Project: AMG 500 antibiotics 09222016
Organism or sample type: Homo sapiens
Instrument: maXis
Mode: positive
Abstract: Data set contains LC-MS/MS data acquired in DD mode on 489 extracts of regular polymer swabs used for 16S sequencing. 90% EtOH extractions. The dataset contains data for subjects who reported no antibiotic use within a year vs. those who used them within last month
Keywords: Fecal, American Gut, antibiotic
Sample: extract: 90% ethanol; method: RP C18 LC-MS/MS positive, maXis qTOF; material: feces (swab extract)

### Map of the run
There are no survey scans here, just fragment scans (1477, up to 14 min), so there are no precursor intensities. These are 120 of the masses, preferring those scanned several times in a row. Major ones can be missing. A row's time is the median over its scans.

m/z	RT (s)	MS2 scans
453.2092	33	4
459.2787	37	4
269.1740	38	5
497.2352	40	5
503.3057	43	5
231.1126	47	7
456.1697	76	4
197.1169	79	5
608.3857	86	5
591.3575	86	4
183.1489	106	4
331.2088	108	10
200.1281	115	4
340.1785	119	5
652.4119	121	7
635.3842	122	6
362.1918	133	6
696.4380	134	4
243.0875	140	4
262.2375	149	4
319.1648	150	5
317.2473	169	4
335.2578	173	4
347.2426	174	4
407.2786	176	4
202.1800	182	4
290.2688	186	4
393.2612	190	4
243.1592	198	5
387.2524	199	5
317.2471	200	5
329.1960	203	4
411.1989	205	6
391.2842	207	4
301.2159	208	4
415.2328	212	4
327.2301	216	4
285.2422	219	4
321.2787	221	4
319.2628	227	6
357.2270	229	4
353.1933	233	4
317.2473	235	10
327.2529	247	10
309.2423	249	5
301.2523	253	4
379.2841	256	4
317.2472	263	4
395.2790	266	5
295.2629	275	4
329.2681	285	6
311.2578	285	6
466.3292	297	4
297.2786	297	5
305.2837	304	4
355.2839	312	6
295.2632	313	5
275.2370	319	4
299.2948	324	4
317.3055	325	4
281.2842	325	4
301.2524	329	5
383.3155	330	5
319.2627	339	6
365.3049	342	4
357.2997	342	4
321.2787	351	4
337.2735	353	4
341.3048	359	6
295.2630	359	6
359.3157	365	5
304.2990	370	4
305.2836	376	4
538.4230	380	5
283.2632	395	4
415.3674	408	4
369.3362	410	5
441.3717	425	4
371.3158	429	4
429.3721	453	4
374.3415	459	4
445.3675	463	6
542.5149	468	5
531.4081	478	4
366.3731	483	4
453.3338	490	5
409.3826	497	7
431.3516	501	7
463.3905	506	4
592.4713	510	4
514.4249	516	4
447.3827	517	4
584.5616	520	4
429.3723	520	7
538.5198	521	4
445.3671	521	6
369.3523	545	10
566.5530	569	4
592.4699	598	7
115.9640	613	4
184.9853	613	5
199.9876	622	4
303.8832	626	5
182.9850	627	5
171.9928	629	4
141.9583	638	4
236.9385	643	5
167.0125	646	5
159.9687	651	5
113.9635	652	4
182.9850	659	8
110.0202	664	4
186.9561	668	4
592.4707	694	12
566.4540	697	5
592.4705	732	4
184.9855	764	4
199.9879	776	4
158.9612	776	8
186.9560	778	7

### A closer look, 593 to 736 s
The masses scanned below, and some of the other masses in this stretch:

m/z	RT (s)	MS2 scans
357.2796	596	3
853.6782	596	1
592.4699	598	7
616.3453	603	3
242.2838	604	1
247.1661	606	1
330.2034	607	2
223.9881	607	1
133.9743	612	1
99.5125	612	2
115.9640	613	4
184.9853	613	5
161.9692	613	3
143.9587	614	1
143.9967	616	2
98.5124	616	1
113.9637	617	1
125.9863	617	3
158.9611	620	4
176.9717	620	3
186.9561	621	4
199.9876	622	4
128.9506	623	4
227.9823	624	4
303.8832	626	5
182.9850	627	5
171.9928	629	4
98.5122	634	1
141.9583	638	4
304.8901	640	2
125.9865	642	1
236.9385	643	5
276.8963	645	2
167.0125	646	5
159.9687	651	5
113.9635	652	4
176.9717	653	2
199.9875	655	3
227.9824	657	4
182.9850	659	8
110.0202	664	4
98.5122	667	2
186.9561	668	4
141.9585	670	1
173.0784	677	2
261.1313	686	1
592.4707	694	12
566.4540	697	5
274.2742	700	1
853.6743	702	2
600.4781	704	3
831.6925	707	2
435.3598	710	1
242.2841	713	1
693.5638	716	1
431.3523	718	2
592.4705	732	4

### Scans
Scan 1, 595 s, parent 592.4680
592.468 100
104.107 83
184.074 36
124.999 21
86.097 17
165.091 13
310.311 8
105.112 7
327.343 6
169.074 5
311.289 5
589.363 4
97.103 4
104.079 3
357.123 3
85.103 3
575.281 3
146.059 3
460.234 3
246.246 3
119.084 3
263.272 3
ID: [M+H]+ of C32H66NO6P. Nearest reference: LPC O-24:1; the fit is partial. Belongs to ether lysophosphatidylcholine.
Assigned peaks:
592.468 = C32H67NO6P+ precursor
184.074 = C5H15NO4P+
124.999 = C2H6O4P+
104.107 = C5H14NO+
86.097 = C5H12N+

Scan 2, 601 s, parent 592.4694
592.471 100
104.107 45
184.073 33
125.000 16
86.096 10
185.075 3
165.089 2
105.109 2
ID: [M+H]+ of LPC O-24:1, C32H66NO6P; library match, given at the level the spectrum supports. Double-bond position and branching are not determined. Compound class: ether lysophosphatidylcholine.
Assigned peaks:
592.471 = C32H67NO6P+ precursor
184.073 = C5H15NO4P+
125.000 = C2H6O4P+
104.107 = C5H14NO+
86.096 = C5H12N+

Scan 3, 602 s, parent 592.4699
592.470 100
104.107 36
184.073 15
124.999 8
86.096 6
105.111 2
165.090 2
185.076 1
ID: Lipid LPC O-24:1 (C32H66NO6P, [M+H]+), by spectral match. Compound class: ether lysophosphatidylcholine.
Assigned peaks:
592.470 = C32H67NO6P+ precursor
184.073 = C5H15NO4P+
124.999 = C2H6O4P+
104.107 = C5H14NO+
86.096 = C5H12N+

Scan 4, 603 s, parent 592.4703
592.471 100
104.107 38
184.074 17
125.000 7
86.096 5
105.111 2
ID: Lipid LPC O-24:1 (C32H66NO6P, [M+H]+); chains and positions are not fixed.
Assigned peaks:
592.471 = C32H67NO6P+ precursor
184.074 = C5H15NO4P+
125.000 = C2H6O4P+
104.107 = C5H14NO+
86.096 = C5H12N+

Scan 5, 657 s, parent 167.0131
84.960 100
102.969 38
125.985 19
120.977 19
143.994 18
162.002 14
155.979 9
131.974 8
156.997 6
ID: Likely inorganic or metal-containing ion.

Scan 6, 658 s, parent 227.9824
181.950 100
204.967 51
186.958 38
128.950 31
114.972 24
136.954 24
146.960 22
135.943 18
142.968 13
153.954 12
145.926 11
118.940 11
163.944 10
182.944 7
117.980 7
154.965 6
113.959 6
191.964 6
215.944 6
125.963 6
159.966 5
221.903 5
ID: Likely inorganic or metal-containing ion.

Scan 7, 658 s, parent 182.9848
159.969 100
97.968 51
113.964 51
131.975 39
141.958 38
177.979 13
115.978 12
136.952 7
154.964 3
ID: Likely inorganic or metal-containing ion.

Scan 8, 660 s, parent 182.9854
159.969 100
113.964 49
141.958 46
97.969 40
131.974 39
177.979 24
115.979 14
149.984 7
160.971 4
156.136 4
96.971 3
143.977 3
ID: Likely inorganic or metal-containing ion.

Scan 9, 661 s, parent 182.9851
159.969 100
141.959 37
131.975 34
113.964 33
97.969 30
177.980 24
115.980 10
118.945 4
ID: Likely inorganic or metal-containing ion.

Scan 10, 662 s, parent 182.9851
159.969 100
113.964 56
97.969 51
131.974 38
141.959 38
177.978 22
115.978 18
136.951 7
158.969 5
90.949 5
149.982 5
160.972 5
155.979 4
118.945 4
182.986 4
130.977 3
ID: Likely inorganic or metal-containing ion.

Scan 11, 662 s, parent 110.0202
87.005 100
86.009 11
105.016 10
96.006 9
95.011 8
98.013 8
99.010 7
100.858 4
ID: Likely inorganic or metal-containing ion. A better scan would help confirm this.

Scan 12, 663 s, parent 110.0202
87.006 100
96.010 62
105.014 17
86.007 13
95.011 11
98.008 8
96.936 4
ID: Likely inorganic or metal-containing ion. A better scan would help confirm this.

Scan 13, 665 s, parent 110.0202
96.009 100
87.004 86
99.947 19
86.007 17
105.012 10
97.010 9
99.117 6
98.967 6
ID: Likely inorganic or metal-containing ion. A better scan would help confirm this.

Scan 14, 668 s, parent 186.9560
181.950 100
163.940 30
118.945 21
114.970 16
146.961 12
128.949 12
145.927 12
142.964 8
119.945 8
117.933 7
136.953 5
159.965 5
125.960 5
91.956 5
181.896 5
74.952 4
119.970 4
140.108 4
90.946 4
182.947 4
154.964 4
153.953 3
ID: Likely inorganic or metal-containing ion.

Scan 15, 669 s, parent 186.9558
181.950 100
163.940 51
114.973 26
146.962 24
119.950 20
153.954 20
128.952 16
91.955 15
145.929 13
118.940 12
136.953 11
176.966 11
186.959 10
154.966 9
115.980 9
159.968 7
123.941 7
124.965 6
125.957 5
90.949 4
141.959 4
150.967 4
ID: Likely inorganic or metal-containing ion.

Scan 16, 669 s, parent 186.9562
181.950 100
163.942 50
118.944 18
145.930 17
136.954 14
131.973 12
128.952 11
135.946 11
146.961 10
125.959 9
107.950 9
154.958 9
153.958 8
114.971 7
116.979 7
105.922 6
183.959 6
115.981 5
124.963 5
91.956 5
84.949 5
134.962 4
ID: Likely inorganic or metal-containing ion.

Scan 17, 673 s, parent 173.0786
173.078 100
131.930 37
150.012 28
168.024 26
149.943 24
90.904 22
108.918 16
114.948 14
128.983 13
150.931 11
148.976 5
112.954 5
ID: Tentative composition C6H14NaO4+. A better scan would help confirm this. Much of the strong signal is not assigned to this ion.

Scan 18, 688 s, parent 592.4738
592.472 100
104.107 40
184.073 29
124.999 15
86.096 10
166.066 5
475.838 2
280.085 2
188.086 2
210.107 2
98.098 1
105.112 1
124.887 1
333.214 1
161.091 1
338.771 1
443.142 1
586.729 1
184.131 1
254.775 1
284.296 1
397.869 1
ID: Lipid LPC O-24:1 (C32H66NO6P, [M+H]+); chains and positions are not fixed.
Assigned peaks:
592.472 = C32H67NO6P+ precursor
184.073 = C5H15NO4P+
124.999 = C2H6O4P+
104.107 = C5H14NO+
86.096 = C5H12N+

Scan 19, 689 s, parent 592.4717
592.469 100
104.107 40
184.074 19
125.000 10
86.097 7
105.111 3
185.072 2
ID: C32H66NO6P, [M+H]+: LPC O-24:1 or an isomer (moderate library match). The chain is known only by its carbons and double bonds. Class: ether lysophosphatidylcholine.
Assigned peaks:
592.469 = C32H67NO6P+ precursor
184.074 = C5H15NO4P+
125.000 = C2H6O4P+
104.107 = C5H14NO+
86.097 = C5H12N+

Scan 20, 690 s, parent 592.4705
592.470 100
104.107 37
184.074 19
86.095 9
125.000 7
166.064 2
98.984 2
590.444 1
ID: [M+H]+ of C32H66NO6P. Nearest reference: LPC O-24:1; the fit is partial. (ether lysophosphatidylcholine).
Assigned peaks:
592.470 = C32H67NO6P+ precursor
184.074 = C5H15NO4P+
125.000 = C2H6O4P+
104.107 = C5H14NO+
86.095 = C5H12N+

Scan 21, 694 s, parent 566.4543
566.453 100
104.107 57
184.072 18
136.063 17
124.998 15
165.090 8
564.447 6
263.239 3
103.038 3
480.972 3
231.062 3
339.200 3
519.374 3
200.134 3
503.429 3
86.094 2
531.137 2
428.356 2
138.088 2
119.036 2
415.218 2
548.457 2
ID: C30H65NO6P+; most likely C30H64NO6P as [M+H]+. No structure assigned. Likely class: Glycerophospholipids.
Assigned peaks:
566.453 = C30H65NO6P+ precursor
184.072 = C5H15NO4P+
165.090 = C10H13O2+
104.107 = C5H14NO+
103.038 = C4H7O3+

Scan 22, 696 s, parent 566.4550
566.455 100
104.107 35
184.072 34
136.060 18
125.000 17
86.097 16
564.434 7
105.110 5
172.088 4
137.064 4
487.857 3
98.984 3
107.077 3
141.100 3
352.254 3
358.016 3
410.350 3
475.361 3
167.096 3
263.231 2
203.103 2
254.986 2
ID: C30H65NO6P+; most likely C30H64NO6P as [M+H]+. No structure assigned. Likely class: Glycerophospholipids.
Assigned peaks:
566.455 = C30H65NO6P+ precursor
184.072 = C5H15NO4P+
125.000 = C2H6O4P+
104.107 = C5H14NO+
98.984 = H4O4P+

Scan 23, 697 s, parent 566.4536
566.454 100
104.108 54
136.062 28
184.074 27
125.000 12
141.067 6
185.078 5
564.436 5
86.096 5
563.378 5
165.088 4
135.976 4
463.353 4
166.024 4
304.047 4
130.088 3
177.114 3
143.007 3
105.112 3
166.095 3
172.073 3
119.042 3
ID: Ion formula C30H65NO6P+; adduct and structure open.

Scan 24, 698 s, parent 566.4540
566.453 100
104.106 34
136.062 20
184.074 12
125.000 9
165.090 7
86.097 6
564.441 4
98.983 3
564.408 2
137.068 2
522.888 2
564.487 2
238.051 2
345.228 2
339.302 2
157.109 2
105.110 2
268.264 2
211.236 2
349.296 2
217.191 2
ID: Tentatively the lipid LPC O-22:0 (C30H64NO6P, [M+H]+).
Assigned peaks:
566.453 = C30H65NO6P+ precursor
268.264 = C17H34NO+
165.090 = C10H13O2+
125.000 = C2H6O4P+
104.106 = C5H14NO+

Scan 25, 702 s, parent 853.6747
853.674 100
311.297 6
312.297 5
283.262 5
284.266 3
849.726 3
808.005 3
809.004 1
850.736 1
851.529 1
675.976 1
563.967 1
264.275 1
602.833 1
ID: Tentative composition C48H94NaO10+. Another ion of the same compound would help confirm this.

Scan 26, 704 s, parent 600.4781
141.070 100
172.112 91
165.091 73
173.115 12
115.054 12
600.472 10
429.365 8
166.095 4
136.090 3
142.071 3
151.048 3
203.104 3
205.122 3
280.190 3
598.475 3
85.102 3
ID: Fragments with one fitting formula: 172.112 C12H14N+, 141.070 C11H9+, 115.054 C9H7+.

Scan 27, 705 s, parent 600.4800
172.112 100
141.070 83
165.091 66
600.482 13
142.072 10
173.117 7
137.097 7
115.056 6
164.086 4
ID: Fragments with one fitting formula: 172.112 C12H14N+, 165.091 C10H13O2+, 141.070 C11H9+.

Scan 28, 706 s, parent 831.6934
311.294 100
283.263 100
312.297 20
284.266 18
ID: Tentative composition C48H95O10+. Another ion of the same compound would help confirm this.
Assigned peaks:
311.294 = C20H39O2+
283.263 = C18H35O2+

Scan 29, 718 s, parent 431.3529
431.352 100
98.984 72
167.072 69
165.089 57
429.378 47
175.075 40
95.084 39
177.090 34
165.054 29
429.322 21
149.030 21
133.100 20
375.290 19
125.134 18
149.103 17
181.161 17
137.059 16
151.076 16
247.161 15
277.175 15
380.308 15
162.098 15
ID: Tentative composition C28H47O3+. A better scan would help confirm this. Much of the strong signal is not assigned to this ion.

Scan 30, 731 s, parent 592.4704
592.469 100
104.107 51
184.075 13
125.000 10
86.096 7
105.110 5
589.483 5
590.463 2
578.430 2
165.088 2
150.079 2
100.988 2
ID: Tentatively the lipid LPC O-24:1 (C32H66NO6P, [M+H]+). A better scan would help confirm this.
Assigned peaks:
125.000 = C2H6O4P+
104.107 = C5H14NO+
86.096 = C5H12N+

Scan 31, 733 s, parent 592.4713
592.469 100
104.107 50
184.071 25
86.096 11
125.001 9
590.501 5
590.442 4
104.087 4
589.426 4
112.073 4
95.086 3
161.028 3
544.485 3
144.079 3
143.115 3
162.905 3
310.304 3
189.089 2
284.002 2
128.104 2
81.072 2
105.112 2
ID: Probably LPC O-24:1, C32H66NO6P, as [M+H]+.
Assigned peaks:
592.469 = C32H67NO6P+ precursor
104.107 = C5H14NO+
95.086 = C7H11+
86.096 = C5H12N+

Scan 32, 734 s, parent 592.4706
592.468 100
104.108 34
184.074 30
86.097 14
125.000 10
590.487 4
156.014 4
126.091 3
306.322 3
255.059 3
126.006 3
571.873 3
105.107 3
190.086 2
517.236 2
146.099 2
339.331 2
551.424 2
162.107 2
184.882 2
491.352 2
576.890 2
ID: Tentatively the lipid LPC O-24:1 (C32H66NO6P, [M+H]+). A better scan would help confirm this.
Assigned peaks:
592.468 = C32H67NO6P+ precursor
190.086 = C11H12NO2+
184.074 = C5H15NO4P+
126.091 = C7H12NO+
125.000 = C2H6O4P+
104.108 = C5H14NO+
86.097 = C5H12N+

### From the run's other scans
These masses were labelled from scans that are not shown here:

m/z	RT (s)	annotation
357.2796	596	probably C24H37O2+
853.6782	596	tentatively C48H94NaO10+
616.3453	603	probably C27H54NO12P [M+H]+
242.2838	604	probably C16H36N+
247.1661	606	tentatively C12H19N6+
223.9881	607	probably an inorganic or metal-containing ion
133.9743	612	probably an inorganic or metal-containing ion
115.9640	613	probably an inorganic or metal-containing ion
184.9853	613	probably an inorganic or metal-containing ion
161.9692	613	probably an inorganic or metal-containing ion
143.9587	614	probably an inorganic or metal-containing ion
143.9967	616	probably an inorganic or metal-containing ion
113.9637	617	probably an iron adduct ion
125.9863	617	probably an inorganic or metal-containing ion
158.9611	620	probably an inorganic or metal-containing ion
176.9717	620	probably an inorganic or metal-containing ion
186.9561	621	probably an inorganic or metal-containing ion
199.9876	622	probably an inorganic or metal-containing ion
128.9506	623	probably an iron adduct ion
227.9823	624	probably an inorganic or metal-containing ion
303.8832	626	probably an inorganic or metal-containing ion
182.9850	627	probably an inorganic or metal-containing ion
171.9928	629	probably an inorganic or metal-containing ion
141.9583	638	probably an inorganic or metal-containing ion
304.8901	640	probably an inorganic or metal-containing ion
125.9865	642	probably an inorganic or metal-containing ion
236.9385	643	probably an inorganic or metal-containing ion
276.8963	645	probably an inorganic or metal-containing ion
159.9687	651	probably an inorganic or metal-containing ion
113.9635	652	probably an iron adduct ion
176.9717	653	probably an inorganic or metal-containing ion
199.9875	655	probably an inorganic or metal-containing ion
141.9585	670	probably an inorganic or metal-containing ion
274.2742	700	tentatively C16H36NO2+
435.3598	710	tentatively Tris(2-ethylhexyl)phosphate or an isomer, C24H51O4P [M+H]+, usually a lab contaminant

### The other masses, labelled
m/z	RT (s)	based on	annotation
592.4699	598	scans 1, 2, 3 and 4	putatively LPC O-24:1, C32H66NO6P [M+H]+
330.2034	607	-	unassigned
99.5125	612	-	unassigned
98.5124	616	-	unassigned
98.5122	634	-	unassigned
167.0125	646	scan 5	probably an inorganic or metal-containing ion
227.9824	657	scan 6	probably an inorganic or metal-containing ion
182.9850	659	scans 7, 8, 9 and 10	probably an inorganic or metal-containing ion
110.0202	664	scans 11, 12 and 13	probably an inorganic or metal-containing ion
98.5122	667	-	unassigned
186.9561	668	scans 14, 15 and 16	probably an inorganic or metal-containing ion
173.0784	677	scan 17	tentatively C6H14NaO4+ (the spectrum may be mixed)
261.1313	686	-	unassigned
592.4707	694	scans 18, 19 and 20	LPC O-24:1, C32H66NO6P [M+H]+
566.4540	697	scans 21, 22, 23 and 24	tentatively LPC O-22:0, C30H64NO6P [M+H]+
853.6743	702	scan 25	tentatively C48H94NaO10+
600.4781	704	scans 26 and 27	unassigned
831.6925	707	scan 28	tentatively C48H95O10+
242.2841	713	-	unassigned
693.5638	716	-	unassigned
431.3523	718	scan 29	tentatively C28H47O3+ (the spectrum may be mixed)
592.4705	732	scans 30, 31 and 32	likely LPC O-24:1, C32H66NO6P [M+H]+